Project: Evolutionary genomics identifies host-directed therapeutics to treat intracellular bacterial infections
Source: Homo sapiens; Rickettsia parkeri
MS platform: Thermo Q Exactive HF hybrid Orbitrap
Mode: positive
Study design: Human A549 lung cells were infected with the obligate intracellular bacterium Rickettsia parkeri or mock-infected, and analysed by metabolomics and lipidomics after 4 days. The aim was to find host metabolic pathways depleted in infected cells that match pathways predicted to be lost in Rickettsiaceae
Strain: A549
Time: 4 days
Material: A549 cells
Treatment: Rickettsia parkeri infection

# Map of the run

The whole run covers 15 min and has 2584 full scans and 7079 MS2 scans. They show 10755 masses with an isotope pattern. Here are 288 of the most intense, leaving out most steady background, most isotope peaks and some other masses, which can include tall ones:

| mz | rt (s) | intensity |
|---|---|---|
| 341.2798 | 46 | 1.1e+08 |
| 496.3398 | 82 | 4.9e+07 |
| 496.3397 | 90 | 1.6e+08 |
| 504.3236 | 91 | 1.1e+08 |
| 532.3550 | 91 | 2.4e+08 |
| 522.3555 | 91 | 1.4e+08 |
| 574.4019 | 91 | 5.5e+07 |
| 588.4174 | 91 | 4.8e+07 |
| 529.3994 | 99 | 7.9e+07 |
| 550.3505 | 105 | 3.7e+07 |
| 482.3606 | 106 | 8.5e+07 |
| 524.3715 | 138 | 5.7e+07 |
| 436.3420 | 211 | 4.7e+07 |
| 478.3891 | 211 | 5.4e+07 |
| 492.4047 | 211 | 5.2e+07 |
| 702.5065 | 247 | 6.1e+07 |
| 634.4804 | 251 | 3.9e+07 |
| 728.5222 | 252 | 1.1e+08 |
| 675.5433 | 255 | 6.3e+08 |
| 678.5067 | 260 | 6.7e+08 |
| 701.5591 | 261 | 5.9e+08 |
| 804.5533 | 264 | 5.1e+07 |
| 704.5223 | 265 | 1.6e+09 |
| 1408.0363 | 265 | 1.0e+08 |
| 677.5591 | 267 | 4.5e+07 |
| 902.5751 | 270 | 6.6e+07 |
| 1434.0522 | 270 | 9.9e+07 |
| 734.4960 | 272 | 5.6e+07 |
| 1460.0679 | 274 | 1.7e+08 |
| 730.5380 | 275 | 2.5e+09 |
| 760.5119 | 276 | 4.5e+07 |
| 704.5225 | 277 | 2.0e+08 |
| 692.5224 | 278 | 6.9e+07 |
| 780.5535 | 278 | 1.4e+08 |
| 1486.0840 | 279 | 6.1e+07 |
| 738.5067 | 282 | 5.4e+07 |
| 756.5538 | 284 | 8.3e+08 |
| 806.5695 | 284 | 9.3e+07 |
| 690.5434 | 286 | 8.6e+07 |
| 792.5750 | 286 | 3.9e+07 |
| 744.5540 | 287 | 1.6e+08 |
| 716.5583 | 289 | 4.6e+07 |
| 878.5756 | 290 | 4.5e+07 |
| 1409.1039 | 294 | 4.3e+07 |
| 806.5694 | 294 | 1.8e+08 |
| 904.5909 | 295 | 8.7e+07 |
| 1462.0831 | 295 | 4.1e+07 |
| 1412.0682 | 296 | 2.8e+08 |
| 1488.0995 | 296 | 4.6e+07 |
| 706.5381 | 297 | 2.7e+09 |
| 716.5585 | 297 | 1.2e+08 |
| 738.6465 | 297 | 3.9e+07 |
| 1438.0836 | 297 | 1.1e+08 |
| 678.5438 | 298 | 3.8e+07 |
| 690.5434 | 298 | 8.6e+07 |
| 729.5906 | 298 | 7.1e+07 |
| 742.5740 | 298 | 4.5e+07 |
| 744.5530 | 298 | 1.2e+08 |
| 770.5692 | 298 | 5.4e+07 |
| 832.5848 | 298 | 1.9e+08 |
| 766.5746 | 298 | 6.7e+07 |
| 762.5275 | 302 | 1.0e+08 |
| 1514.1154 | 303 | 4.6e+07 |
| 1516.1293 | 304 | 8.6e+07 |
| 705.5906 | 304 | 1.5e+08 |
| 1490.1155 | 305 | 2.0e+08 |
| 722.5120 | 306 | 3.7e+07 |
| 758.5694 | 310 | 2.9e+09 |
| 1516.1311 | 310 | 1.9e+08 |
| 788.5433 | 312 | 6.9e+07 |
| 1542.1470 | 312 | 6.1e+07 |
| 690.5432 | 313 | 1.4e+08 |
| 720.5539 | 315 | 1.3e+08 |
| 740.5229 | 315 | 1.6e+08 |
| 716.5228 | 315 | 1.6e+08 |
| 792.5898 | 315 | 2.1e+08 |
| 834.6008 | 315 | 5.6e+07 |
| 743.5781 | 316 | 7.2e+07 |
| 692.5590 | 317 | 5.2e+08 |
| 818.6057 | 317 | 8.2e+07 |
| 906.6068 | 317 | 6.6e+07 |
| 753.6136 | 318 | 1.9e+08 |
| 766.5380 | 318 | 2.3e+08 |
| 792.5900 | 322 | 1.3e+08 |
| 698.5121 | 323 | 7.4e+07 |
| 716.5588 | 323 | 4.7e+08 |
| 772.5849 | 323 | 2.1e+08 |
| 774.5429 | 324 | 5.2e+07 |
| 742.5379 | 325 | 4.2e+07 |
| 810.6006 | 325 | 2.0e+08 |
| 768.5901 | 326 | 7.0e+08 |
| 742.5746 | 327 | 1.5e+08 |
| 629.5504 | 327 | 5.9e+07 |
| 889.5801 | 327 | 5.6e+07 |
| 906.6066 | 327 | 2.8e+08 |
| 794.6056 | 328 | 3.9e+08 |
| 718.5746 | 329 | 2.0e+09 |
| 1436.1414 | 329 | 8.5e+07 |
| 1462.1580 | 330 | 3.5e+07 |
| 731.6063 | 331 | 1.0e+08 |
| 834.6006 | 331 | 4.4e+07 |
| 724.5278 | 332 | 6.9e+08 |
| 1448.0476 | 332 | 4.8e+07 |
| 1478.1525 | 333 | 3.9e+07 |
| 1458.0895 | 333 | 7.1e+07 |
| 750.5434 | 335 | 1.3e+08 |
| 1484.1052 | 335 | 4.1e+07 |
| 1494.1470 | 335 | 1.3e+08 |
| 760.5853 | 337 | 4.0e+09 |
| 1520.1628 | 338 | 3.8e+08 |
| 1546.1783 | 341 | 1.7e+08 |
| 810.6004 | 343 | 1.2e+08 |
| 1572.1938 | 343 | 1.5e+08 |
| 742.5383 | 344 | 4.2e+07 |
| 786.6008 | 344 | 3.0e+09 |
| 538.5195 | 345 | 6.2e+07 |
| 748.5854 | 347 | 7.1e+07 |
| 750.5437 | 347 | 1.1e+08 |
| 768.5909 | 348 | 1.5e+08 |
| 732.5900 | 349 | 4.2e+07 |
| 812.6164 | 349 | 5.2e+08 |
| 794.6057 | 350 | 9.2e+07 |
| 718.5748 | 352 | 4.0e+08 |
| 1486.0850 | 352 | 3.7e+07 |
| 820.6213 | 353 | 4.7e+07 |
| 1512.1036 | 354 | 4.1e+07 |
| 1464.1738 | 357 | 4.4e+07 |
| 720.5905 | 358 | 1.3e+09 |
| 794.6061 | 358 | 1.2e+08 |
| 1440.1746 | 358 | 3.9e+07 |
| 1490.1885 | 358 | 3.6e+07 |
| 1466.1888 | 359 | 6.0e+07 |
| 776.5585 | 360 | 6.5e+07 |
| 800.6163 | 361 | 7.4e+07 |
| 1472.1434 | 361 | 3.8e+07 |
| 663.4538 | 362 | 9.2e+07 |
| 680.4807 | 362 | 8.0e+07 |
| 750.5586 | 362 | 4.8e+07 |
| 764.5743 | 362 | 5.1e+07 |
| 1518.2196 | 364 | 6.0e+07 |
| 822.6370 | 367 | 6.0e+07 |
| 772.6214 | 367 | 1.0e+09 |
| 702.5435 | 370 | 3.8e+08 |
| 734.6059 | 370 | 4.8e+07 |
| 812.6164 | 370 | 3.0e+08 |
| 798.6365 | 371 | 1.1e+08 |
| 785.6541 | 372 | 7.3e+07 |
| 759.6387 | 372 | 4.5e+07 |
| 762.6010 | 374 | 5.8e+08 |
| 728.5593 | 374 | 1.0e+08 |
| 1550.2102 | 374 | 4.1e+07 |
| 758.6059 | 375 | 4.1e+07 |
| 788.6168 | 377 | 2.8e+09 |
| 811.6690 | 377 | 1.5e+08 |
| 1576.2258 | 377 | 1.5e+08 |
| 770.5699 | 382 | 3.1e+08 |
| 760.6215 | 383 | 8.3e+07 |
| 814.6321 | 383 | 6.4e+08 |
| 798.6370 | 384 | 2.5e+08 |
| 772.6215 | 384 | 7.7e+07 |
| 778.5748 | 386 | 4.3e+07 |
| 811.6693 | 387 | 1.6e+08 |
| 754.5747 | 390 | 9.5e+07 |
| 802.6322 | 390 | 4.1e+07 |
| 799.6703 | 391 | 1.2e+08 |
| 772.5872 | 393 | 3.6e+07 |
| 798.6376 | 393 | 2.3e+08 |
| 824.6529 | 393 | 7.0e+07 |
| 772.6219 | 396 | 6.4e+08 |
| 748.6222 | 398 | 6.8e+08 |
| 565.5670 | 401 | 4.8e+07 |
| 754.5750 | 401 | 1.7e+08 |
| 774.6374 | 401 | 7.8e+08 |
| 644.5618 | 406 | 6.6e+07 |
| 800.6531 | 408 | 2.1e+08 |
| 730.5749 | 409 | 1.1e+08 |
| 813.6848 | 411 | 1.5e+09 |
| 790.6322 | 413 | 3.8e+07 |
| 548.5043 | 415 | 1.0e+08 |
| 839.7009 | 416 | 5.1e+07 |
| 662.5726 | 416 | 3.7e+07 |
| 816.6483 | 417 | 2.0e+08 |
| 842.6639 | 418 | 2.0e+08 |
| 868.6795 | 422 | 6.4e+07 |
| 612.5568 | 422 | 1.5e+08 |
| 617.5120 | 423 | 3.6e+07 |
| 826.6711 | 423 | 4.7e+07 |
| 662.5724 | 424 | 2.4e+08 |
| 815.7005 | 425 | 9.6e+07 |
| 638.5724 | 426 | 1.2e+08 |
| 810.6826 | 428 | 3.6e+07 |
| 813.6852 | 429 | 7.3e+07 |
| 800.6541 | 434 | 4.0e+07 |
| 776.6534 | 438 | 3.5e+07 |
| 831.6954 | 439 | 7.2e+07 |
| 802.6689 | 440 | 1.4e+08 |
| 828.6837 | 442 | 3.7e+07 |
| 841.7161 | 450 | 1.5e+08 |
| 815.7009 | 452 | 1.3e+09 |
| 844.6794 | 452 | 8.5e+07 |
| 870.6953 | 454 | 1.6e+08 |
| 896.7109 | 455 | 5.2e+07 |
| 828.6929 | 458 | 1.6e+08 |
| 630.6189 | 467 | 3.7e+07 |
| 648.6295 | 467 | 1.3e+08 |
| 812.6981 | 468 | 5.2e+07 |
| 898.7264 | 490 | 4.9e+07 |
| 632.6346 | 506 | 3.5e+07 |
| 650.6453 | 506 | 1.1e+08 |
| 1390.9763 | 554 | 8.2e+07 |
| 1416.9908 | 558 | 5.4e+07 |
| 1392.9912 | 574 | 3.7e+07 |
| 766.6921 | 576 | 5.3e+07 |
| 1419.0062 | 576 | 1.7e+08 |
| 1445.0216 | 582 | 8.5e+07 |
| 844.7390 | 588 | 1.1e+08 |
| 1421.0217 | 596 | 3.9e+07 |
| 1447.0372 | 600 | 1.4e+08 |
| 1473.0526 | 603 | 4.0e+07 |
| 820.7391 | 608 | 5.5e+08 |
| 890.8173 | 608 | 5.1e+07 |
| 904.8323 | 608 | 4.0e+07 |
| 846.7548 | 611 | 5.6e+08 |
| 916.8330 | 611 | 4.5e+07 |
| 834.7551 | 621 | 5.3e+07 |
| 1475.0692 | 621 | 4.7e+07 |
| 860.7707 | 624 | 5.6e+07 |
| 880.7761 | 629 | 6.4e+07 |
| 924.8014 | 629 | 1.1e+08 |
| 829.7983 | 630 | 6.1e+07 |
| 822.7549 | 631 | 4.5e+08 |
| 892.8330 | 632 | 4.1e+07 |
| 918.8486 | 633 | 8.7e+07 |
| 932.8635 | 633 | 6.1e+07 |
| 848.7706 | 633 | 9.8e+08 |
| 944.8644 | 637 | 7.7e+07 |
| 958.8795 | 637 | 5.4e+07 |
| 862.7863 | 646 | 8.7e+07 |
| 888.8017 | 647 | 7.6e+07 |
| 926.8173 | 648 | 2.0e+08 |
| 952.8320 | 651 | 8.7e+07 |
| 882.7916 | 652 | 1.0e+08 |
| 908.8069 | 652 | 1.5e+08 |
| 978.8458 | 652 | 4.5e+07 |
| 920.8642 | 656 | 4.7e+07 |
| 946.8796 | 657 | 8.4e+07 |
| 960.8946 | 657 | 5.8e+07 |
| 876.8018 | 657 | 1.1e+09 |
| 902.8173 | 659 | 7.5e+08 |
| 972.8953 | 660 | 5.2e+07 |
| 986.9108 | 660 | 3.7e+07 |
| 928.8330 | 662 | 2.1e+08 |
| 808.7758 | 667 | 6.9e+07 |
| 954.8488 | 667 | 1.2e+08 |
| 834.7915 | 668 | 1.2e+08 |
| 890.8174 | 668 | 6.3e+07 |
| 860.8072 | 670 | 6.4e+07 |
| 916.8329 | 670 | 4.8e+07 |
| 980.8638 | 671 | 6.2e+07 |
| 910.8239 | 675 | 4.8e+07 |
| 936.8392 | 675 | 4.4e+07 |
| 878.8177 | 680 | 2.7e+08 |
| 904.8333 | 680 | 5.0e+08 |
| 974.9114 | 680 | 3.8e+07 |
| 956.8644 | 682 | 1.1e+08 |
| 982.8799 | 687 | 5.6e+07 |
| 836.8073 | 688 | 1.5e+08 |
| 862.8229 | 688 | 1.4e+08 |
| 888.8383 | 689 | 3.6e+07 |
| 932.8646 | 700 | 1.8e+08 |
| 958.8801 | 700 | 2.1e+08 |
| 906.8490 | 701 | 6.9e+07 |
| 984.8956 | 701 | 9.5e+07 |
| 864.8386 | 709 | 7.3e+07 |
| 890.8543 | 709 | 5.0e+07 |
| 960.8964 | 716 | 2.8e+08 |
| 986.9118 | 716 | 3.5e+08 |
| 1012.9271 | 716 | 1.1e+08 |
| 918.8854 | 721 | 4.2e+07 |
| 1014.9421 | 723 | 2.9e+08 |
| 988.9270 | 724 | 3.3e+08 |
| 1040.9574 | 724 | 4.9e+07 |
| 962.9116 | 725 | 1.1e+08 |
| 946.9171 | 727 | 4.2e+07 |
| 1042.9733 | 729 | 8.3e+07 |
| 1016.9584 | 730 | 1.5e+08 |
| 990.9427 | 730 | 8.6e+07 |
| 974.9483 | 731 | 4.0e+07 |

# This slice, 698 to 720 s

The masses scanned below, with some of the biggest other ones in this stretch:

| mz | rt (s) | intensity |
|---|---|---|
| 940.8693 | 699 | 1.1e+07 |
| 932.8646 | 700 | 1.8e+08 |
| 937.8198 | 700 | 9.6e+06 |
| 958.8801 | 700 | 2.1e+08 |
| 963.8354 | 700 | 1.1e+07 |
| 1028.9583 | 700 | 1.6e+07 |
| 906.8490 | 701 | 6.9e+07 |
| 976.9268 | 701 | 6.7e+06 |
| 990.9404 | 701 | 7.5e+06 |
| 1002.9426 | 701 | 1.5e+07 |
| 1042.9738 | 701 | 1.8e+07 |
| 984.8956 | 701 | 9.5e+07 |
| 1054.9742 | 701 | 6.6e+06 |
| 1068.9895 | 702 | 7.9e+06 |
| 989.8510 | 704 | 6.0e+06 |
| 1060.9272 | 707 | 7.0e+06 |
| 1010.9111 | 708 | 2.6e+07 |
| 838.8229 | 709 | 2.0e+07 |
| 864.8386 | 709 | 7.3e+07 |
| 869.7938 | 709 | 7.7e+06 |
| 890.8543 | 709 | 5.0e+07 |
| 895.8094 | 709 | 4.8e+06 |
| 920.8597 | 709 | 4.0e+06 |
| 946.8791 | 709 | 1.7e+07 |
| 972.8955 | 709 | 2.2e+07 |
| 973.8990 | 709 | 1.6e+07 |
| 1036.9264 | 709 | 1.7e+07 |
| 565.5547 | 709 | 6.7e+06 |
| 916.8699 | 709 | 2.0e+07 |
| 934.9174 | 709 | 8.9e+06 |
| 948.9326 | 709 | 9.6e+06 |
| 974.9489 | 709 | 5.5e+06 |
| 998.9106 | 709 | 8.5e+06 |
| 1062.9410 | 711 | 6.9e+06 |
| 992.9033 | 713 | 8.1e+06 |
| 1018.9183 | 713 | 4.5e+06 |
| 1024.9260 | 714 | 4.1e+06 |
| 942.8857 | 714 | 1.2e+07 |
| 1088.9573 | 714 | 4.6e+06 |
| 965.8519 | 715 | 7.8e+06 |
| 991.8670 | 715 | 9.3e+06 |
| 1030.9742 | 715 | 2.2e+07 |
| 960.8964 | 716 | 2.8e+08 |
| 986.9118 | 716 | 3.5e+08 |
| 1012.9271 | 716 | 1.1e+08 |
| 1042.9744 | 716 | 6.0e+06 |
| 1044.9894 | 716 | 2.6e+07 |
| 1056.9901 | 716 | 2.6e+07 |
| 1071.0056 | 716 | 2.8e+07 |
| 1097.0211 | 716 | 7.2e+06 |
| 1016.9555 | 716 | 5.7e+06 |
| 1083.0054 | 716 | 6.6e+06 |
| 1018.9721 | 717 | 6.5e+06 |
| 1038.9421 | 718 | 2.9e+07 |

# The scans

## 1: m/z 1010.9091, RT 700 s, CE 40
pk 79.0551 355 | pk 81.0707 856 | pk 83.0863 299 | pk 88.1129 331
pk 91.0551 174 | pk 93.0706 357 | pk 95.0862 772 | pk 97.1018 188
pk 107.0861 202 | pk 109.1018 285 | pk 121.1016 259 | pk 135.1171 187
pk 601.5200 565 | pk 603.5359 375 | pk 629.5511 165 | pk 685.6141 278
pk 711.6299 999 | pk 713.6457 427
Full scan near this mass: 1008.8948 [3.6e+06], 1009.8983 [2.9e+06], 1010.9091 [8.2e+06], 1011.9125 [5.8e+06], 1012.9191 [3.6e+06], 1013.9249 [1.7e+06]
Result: Ion formula C65H120NO6+; adduct and structure open. Estimated probability 0.99.
Assigned peaks:
- m/z 135.1171 C10H15+
- m/z 121.1016 C9H13+
- m/z 109.1018 C8H13+
- m/z 107.0861 C8H11+
- m/z 97.1018 C7H13+
- m/z 95.0862 C7H11+
- m/z 93.0706 C7H9+
- m/z 91.0551 C7H7+
- m/z 83.0863 C6H11+
- m/z 81.0707 C6H9+
- m/z 79.0551 C6H7+

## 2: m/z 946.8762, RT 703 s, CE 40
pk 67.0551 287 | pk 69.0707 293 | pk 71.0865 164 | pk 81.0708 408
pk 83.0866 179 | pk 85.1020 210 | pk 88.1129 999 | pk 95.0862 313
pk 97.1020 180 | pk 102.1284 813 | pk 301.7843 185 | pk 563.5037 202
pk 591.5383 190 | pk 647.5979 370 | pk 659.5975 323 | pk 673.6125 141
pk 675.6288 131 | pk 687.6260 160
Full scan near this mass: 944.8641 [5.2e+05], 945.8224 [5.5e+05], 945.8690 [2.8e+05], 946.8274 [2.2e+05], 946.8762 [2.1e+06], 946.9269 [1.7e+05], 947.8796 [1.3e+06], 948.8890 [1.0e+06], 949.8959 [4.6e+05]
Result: Tentative composition C60H116NO6+. Estimated probability 0.80.
Assigned peaks:
- m/z 591.5383 C38H71O4+
- m/z 97.1020 C7H13+
- m/z 95.0862 C7H11+
- m/z 85.1020 C6H13+
- m/z 83.0866 C6H11+
- m/z 81.0708 C6H9+
- m/z 71.0865 C5H11+
- m/z 69.0707 C5H9+
- m/z 67.0551 C5H7+

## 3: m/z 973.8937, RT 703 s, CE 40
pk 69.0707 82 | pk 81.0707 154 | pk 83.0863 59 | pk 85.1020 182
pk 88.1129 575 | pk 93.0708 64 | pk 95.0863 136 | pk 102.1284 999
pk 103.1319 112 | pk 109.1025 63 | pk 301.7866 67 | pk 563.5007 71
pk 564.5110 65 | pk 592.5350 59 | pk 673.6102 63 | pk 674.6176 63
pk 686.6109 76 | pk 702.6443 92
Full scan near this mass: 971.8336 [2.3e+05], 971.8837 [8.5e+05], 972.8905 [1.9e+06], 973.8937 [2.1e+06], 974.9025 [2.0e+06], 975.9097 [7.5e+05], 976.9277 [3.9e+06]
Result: By mass alone: 102.1284 C6H16N+, 95.0863 C7H11+, 93.0708 C7H9+, 88.1129 C5H14N+, 85.1020 C6H13+, 83.0863 C6H11+, 81.0707 C6H9+, 69.0707 C5H9+. No formula scored well. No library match.

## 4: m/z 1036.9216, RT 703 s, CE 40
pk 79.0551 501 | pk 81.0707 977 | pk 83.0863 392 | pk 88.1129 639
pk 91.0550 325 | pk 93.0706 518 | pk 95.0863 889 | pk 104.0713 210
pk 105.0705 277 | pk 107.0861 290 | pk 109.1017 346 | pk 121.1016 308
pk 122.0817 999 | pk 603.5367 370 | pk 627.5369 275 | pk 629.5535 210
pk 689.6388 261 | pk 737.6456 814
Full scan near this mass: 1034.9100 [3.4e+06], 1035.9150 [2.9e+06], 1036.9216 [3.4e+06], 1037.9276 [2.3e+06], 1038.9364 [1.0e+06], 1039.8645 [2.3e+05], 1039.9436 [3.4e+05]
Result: Ion formula C67H120NO6+; adduct and structure open. Estimated probability 0.93. Class: Glycerolipids. What was isolated is the M+2 isotope of that ion.

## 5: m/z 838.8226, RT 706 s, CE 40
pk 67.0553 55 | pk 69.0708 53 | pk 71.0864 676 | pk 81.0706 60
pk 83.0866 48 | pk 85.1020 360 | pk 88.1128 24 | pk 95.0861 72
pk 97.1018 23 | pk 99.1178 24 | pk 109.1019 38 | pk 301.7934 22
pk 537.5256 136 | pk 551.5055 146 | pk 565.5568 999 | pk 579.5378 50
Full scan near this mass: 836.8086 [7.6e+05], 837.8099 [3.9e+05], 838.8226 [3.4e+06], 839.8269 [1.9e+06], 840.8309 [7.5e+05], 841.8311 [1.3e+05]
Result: Ion formula C53H108NO5+; adduct and structure open.

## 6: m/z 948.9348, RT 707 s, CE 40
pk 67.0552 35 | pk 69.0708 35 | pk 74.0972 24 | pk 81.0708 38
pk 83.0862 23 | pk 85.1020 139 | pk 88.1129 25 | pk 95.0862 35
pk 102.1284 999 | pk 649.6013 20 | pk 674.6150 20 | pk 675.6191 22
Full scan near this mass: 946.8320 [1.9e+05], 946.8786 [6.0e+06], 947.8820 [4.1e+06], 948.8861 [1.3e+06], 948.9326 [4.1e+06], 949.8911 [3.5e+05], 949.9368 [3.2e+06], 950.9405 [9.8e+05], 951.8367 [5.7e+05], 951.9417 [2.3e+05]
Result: By mass alone: 102.1284 C6H16N+, 85.1020 C6H13+. No formula scored well. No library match.

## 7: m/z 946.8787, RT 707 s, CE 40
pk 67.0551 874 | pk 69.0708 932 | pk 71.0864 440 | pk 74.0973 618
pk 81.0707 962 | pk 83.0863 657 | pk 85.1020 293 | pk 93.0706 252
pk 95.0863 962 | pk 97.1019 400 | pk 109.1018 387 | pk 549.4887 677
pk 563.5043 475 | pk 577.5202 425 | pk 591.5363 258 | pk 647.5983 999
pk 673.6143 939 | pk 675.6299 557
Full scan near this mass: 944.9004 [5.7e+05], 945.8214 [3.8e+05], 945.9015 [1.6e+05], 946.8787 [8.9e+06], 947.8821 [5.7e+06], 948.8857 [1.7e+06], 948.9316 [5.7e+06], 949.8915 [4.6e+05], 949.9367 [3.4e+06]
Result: Ion formula C60H116NO6+; adduct and structure open. Estimated probability 0.98.
Assigned peaks:
- m/z 109.1018 C8H13+
- m/z 97.1019 C7H13+
- m/z 95.0863 C7H11+
- m/z 93.0706 C7H9+
- m/z 85.1020 C6H13+
- m/z 83.0863 C6H11+
- m/z 81.0707 C6H9+
- m/z 71.0864 C5H11+
- m/z 69.0708 C5H9+
- m/z 67.0551 C5H7+

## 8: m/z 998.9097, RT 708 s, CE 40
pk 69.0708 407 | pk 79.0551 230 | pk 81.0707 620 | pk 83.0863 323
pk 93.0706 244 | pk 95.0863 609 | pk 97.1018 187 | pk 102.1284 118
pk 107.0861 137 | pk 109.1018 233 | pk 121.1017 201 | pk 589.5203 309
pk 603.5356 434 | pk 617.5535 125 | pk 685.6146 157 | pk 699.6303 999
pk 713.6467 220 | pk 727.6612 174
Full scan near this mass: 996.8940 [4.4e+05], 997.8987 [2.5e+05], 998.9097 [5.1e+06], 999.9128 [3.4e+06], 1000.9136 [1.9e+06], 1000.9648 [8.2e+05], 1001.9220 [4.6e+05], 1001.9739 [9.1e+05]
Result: Ion formula C64H120NO6+; adduct and structure open. Estimated probability 0.92. Class: Glycerolipids.
Assigned peaks:
- m/z 713.6467 C47H85O4+
- m/z 617.5535 C40H73O4+
- m/z 121.1017 C9H13+
- m/z 109.1018 C8H13+
- m/z 107.0861 C8H11+
- m/z 97.1018 C7H13+
- m/z 95.0863 C7H11+
- m/z 93.0706 C7H9+
- m/z 83.0863 C6H11+
- m/z 81.0707 C6H9+
- m/z 79.0551 C6H7+
- m/z 69.0708 C5H9+

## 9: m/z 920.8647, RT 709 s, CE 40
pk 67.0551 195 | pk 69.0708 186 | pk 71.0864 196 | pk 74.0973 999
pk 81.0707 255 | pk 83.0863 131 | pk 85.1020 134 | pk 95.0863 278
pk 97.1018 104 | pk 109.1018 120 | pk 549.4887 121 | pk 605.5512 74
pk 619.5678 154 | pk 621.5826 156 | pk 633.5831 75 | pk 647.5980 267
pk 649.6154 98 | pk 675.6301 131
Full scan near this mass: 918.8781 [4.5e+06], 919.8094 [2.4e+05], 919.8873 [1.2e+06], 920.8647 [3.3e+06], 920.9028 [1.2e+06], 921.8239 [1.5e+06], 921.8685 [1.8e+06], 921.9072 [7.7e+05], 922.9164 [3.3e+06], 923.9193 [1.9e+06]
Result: Ion formula C58H114NO6+; adduct and structure open. A better scan would help confirm this. Estimated probability 0.96.
Assigned peaks:
- m/z 649.6154 C42H81O4+
- m/z 109.1018 C8H13+
- m/z 97.1018 C7H13+
- m/z 95.0863 C7H11+
- m/z 85.1020 C6H13+
- m/z 83.0863 C6H11+
- m/z 81.0707 C6H9+
- m/z 71.0864 C5H11+
- m/z 69.0708 C5H9+
- m/z 67.0551 C5H7+

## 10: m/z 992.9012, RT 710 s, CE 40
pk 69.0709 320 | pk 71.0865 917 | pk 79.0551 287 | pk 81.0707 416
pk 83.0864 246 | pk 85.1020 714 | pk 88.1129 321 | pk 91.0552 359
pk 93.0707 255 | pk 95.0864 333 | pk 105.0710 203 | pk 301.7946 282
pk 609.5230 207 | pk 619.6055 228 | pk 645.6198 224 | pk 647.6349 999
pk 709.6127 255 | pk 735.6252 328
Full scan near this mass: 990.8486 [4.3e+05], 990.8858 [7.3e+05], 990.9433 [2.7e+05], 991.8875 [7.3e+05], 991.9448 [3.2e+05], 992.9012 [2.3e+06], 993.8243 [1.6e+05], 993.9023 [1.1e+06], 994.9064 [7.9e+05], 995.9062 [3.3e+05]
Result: Tentative composition C65H118NO5+. Estimated probability 0.59.
Assigned peaks:
- m/z 619.6055 C41H79O3+
- m/z 105.0710 C8H9+
- m/z 95.0864 C7H11+
- m/z 93.0707 C7H9+
- m/z 91.0552 C7H7+
- m/z 85.1020 C6H13+
- m/z 83.0864 C6H11+
- m/z 81.0707 C6H9+
- m/z 79.0551 C6H7+
- m/z 71.0865 C5H11+
- m/z 69.0709 C5H9+

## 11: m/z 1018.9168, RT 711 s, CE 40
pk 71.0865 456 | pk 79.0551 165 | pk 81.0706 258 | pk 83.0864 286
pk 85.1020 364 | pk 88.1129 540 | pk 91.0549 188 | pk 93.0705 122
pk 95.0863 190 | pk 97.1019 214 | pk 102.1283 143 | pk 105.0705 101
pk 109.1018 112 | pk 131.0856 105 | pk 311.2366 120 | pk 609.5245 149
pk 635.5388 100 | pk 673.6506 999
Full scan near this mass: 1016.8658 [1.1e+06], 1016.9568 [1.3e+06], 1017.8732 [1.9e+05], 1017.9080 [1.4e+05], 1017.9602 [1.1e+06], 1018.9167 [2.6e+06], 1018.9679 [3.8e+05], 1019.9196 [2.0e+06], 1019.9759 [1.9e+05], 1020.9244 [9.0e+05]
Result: Tentative composition C67H120NO5+. Estimated probability 0.68.
Assigned peaks:
- m/z 131.0856 C10H11+
- m/z 109.1018 C8H13+
- m/z 105.0705 C8H9+
- m/z 97.1019 C7H13+
- m/z 95.0863 C7H11+
- m/z 93.0705 C7H9+
- m/z 91.0549 C7H7+
- m/z 85.1020 C6H13+
- m/z 83.0864 C6H11+
- m/z 81.0706 C6H9+
- m/z 79.0551 C6H7+
- m/z 71.0865 C5H11+

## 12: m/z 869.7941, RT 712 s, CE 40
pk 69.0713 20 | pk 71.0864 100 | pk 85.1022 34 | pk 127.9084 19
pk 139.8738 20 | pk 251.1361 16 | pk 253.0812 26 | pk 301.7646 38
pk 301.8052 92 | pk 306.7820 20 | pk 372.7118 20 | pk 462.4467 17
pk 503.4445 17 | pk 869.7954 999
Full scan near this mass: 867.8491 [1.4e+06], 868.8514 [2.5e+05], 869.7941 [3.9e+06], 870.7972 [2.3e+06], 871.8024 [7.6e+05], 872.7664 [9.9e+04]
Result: Tentative composition C55H106NaO5+. This ion alone may not settle the call.

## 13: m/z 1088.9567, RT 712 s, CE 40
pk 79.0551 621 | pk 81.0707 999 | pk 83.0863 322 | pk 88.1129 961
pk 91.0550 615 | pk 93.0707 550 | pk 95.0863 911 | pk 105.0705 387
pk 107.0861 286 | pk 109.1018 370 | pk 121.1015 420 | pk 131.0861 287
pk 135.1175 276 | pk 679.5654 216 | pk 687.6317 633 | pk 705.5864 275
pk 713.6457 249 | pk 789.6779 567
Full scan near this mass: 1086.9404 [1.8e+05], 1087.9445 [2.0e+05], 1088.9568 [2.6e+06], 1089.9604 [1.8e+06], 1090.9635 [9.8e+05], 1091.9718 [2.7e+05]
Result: Tentative composition C71H126NO6+. Estimated probability 0.66.
Assigned peaks:
- m/z 789.6779 C53H89O4+
- m/z 705.5864 C47H77O4+
- m/z 687.6317 C45H83O4+
- m/z 135.1175 C10H15+
- m/z 131.0861 C10H11+
- m/z 121.1015 C9H13+
- m/z 109.1018 C8H13+
- m/z 107.0861 C8H11+
- m/z 105.0705 C8H9+
- m/z 95.0863 C7H11+
- m/z 93.0707 C7H9+
- m/z 91.0550 C7H7+
- m/z 83.0863 C6H11+
- m/z 81.0707 C6H9+
- m/z 79.0551 C6H7+

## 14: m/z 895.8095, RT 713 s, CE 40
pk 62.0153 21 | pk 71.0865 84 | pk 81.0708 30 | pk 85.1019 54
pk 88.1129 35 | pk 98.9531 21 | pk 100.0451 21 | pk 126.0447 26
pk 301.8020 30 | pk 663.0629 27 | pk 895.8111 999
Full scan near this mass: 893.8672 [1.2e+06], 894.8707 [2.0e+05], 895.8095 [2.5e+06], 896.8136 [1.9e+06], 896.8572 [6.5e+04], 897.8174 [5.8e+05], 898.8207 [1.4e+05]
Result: Tentative composition C57H108NaO5+.
Assigned peaks:
- m/z 895.8111 precursor
- m/z 85.1019 C6H13+
- m/z 81.0708 C6H9+
- m/z 71.0865 C5H11+

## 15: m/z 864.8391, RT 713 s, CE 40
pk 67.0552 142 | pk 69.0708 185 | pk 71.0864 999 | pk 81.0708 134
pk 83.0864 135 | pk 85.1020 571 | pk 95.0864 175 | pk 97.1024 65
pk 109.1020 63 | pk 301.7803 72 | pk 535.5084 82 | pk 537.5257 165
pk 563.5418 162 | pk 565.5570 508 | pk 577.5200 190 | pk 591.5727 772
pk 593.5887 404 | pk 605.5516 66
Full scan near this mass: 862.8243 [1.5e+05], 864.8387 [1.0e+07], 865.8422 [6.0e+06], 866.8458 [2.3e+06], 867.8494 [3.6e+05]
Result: Tentative composition C55H110NO5+.
Assigned peaks:
- m/z 593.5887 C39H77O3+
- m/z 563.5418 C37H71O3+
- m/z 109.1020 C8H13+
- m/z 97.1024 C7H13+
- m/z 95.0864 C7H11+
- m/z 85.1020 C6H13+
- m/z 83.0864 C6H11+
- m/z 81.0708 C6H9+
- m/z 71.0864 C5H11+
- m/z 69.0708 C5H9+
- m/z 67.0552 C5H7+

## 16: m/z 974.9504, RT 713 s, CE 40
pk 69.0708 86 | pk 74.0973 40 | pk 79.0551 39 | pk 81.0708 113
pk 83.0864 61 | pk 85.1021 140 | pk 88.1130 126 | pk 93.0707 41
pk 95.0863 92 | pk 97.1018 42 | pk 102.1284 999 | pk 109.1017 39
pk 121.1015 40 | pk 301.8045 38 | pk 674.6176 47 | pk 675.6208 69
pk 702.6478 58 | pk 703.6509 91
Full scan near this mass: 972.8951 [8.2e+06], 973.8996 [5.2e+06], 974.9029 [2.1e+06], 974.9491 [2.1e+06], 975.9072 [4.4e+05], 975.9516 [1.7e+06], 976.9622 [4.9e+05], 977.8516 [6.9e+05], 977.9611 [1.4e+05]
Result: By mass alone: 102.1284 C6H16N+, 95.0863 C7H11+, 88.1130 C5H14N+, 85.1021 C6H13+, 83.0864 C6H11+, 81.0708 C6H9+, 69.0708 C5H9+. No formula scored well. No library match.

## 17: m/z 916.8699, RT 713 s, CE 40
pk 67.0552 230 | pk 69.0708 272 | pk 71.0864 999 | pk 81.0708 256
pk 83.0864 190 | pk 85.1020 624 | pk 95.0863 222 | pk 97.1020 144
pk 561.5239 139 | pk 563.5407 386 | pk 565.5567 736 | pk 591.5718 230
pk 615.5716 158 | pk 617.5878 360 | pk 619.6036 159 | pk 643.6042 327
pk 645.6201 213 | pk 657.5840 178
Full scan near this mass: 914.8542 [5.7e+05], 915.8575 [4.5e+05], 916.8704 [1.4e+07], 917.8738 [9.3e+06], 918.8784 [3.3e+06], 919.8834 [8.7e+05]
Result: C59H114NO5+; most likely C59H110O5 as [M+NH4]+. No structure assigned. Estimated probability 0.76.
Assigned peaks:
- m/z 645.6201 C43H81O3+
- m/z 97.1020 C7H13+
- m/z 95.0863 C7H11+
- m/z 85.1020 C6H13+
- m/z 83.0864 C6H11+
- m/z 81.0708 C6H9+
- m/z 71.0864 C5H11+
- m/z 69.0708 C5H9+
- m/z 67.0552 C5H7+

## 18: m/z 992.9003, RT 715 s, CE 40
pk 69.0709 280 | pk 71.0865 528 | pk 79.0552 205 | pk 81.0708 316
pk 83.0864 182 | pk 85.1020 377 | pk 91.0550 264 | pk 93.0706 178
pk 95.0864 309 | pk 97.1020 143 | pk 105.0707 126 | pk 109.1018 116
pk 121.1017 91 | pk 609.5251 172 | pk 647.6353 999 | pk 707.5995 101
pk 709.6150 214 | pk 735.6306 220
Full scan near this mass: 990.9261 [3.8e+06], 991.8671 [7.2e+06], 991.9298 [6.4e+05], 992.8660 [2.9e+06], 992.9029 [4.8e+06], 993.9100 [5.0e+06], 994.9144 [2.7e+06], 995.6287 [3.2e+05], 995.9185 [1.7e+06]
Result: Tentative composition C65H118NO5+. Estimated probability 0.59.
Assigned peaks:
- m/z 707.5995 C47H79O4+
- m/z 121.1017 C9H13+
- m/z 109.1018 C8H13+
- m/z 105.0707 C8H9+
- m/z 97.1020 C7H13+
- m/z 95.0864 C7H11+
- m/z 93.0706 C7H9+
- m/z 91.0550 C7H7+
- m/z 85.1020 C6H13+
- m/z 83.0864 C6H11+
- m/z 81.0708 C6H9+
- m/z 79.0552 C6H7+
- m/z 71.0865 C5H11+
- m/z 69.0709 C5H9+

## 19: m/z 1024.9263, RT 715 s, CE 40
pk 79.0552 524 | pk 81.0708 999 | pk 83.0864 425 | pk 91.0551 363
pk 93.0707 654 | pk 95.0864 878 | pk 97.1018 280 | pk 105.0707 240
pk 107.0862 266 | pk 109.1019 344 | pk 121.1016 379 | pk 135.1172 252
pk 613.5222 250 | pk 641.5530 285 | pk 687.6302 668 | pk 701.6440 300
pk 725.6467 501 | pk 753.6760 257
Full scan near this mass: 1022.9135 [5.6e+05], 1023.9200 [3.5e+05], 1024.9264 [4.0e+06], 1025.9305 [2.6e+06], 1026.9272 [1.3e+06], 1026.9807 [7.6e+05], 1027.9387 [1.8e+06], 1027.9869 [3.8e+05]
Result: Tentative composition C66H122NO6+.
Assigned peaks:
- m/z 725.6467 C48H85O4+
- m/z 641.5530 C42H73O4+
- m/z 613.5222 C40H69O4+
- m/z 135.1172 C10H15+
- m/z 121.1016 C9H13+
- m/z 109.1019 C8H13+
- m/z 107.0862 C8H11+
- m/z 105.0707 C8H9+
- m/z 97.1018 C7H13+
- m/z 95.0864 C7H11+
- m/z 93.0707 C7H9+
- m/z 91.0551 C7H7+
- m/z 83.0864 C6H11+
- m/z 81.0708 C6H9+
- m/z 79.0552 C6H7+

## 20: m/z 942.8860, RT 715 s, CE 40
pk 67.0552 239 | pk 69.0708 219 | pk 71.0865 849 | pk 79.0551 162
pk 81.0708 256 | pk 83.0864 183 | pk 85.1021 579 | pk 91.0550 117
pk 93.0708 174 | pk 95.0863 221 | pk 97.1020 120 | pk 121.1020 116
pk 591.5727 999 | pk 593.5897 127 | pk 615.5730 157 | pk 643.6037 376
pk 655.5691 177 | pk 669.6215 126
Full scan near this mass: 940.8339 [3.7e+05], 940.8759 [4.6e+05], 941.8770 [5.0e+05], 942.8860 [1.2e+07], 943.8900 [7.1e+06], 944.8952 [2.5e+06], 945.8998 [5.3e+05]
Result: Tentative composition C61H116NO5+. Estimated probability 0.76.
Assigned peaks:
- m/z 669.6215 C45H81O3+
- m/z 615.5730 C41H75O3+
- m/z 593.5897 C39H77O3+
- m/z 121.1020 C9H13+
- m/z 97.1020 C7H13+
- m/z 95.0863 C7H11+
- m/z 93.0708 C7H9+
- m/z 91.0550 C7H7+
- m/z 85.1021 C6H13+
- m/z 83.0864 C6H11+
- m/z 81.0708 C6H9+
- m/z 79.0551 C6H7+
- m/z 71.0865 C5H11+
- m/z 69.0708 C5H9+
- m/z 67.0552 C5H7+

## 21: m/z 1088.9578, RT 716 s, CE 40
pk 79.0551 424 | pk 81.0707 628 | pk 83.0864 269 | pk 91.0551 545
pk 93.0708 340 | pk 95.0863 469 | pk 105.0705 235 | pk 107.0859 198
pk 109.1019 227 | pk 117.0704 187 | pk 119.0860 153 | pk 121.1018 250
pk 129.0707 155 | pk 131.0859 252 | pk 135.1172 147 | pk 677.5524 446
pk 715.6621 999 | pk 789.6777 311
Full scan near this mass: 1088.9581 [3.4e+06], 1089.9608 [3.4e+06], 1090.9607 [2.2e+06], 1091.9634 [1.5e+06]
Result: C71H126NO6+; most likely C71H122O6 as [M+NH4]+. No structure assigned. Estimated probability 0.85.
Assigned peaks:
- m/z 715.6621 C47H87O4+
- m/z 677.5524 C45H73O4+
- m/z 135.1172 C10H15+
- m/z 131.0859 C10H11+
- m/z 129.0707 C10H9+
- m/z 121.1018 C9H13+
- m/z 119.0860 C9H11+
- m/z 117.0704 C9H9+
- m/z 109.1019 C8H13+
- m/z 107.0859 C8H11+
- m/z 105.0705 C8H9+
- m/z 95.0863 C7H11+
- m/z 93.0708 C7H9+
- m/z 91.0551 C7H7+
- m/z 83.0864 C6H11+
- m/z 81.0707 C6H9+
- m/z 79.0551 C6H7+

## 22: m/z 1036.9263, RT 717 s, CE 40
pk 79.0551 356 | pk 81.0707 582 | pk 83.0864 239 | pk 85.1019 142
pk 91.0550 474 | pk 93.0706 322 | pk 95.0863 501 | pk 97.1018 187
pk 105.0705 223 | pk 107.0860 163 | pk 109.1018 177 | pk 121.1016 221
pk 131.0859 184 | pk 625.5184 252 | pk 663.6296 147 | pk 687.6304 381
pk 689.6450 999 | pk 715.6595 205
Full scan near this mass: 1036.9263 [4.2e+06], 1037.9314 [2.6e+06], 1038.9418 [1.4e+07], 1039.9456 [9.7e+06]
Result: Ion formula C67H122NO6+; adduct and structure open. Estimated probability 0.99. Class: Glycerolipids.
Assigned peaks:
- m/z 131.0859 C10H11+
- m/z 121.1016 C9H13+
- m/z 109.1018 C8H13+
- m/z 107.0860 C8H11+
- m/z 105.0705 C8H9+
- m/z 97.1018 C7H13+
- m/z 95.0863 C7H11+
- m/z 93.0706 C7H9+
- m/z 91.0550 C7H7+
- m/z 85.1019 C6H13+
- m/z 83.0864 C6H11+
- m/z 81.0707 C6H9+
- m/z 79.0551 C6H7+

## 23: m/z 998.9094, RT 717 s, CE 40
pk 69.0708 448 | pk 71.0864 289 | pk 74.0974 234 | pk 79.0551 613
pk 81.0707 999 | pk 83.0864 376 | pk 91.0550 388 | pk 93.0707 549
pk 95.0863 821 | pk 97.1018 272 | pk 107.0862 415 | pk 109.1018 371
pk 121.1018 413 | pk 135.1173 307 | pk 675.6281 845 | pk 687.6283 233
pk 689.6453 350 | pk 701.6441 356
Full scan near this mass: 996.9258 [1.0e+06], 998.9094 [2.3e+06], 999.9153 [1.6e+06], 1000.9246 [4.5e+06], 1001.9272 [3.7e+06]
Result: Tentative composition C64H120NO6+. Estimated probability 0.77.
Assigned peaks:
- m/z 135.1173 C10H15+
- m/z 121.1018 C9H13+
- m/z 109.1018 C8H13+
- m/z 107.0862 C8H11+
- m/z 97.1018 C7H13+
- m/z 95.0863 C7H11+
- m/z 93.0707 C7H9+
- m/z 91.0550 C7H7+
- m/z 83.0864 C6H11+
- m/z 81.0707 C6H9+
- m/z 79.0551 C6H7+
- m/z 71.0864 C5H11+
- m/z 69.0708 C5H9+

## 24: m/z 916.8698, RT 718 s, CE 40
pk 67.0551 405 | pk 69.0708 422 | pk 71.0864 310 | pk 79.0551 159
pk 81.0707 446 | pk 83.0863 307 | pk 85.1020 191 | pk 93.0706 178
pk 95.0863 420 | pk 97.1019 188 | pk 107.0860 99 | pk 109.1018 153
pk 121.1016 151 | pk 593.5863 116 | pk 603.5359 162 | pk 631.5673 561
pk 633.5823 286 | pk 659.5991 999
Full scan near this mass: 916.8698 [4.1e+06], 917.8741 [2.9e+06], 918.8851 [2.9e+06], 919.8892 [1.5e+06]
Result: Tentative composition C59H114NO5+. Estimated probability 0.80.
Assigned peaks:
- m/z 121.1016 C9H13+
- m/z 109.1018 C8H13+
- m/z 107.0860 C8H11+
- m/z 97.1019 C7H13+
- m/z 95.0863 C7H11+
- m/z 93.0706 C7H9+
- m/z 85.1020 C6H13+
- m/z 83.0863 C6H11+
- m/z 81.0707 C6H9+
- m/z 79.0551 C6H7+
- m/z 71.0864 C5H11+
- m/z 69.0708 C5H9+
- m/z 67.0551 C5H7+

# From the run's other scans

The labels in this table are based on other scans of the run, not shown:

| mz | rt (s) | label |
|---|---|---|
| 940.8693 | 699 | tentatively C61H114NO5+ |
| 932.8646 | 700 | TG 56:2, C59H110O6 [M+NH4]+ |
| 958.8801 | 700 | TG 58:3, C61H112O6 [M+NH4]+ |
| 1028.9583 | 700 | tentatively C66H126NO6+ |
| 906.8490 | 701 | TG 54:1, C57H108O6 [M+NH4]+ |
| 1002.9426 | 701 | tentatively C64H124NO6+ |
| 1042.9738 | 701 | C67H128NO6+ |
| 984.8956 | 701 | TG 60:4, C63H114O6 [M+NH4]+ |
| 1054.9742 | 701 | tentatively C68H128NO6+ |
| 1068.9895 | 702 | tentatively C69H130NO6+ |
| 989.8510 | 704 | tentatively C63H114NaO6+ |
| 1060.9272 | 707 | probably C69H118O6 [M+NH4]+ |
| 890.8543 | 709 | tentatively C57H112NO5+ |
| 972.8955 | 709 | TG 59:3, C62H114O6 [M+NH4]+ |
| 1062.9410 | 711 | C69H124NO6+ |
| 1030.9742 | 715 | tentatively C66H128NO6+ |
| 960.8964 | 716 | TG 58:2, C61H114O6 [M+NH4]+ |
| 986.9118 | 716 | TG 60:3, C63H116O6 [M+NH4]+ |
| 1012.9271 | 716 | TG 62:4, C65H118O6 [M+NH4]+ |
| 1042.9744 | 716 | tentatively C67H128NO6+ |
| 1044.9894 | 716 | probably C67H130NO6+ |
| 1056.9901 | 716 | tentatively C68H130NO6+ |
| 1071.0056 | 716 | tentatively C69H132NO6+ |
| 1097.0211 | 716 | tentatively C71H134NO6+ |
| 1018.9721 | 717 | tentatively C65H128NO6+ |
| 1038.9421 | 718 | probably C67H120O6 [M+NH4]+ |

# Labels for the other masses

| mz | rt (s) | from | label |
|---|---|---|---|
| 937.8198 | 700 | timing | probably [M+Na]+ of the molecule that gives 932.8646 (TG 56:2) |
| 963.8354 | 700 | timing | probably [M+Na]+ of the molecule that gives 958.8801 (TG 58:3) |
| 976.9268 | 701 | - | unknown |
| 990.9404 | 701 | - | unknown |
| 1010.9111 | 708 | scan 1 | C65H120NO6+ |
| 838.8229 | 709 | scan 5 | probably C53H108NO5+ |
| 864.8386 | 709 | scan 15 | tentatively C55H110NO5+ |
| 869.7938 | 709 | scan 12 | tentatively C55H106NaO5+ |
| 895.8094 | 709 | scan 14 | tentatively C57H108NaO5+ |
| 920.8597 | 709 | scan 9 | probably C58H114NO6+ |
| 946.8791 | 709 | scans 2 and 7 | tentatively C60H116NO6+ |
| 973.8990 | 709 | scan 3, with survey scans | probably an isotope peak of 972.8955 |
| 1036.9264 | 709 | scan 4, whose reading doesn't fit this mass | unknown |
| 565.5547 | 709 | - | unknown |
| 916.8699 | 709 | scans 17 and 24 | probably C59H110O5 [M+NH4]+ |
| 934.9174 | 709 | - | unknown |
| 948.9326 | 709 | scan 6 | unknown |
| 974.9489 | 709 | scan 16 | unknown |
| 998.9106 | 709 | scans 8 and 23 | C64H120NO6+ |
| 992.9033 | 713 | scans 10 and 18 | tentatively C65H118NO5+ |
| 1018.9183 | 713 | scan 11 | tentatively C67H120NO5+ |
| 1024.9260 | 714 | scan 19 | tentatively C66H122NO6+ |
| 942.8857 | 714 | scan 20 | tentatively C61H116NO5+ |
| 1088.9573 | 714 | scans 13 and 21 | probably C71H122O6 [M+NH4]+ |
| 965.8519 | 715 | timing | probably [M+Na]+ of the molecule that gives 960.8964 (TG 58:2) |
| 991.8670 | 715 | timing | probably [M+Na]+ of the molecule that gives 986.9118 (TG 60:3) |
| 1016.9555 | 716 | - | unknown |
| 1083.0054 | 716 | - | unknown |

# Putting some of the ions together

- At 700 s, 2 masses probably come from one molecule, TG 56:2 (C59H110O6): 932.8646 [M+NH4]+ and 937.8198 [M+Na]+.
- At 700 s, 2 masses probably come from one molecule, TG 58:3 (C61H112O6): 958.8801 [M+NH4]+ and 963.8354 [M+Na]+.
- At 716 s, 2 masses probably come from one molecule, TG 60:3 (C63H116O6): 986.9118 [M+NH4]+ and 991.8670 [M+Na]+.
- At 716 s, 2 masses probably come from one molecule, TG 58:2 (C61H114O6): 960.8964 [M+NH4]+ and 965.8519 [M+Na]+.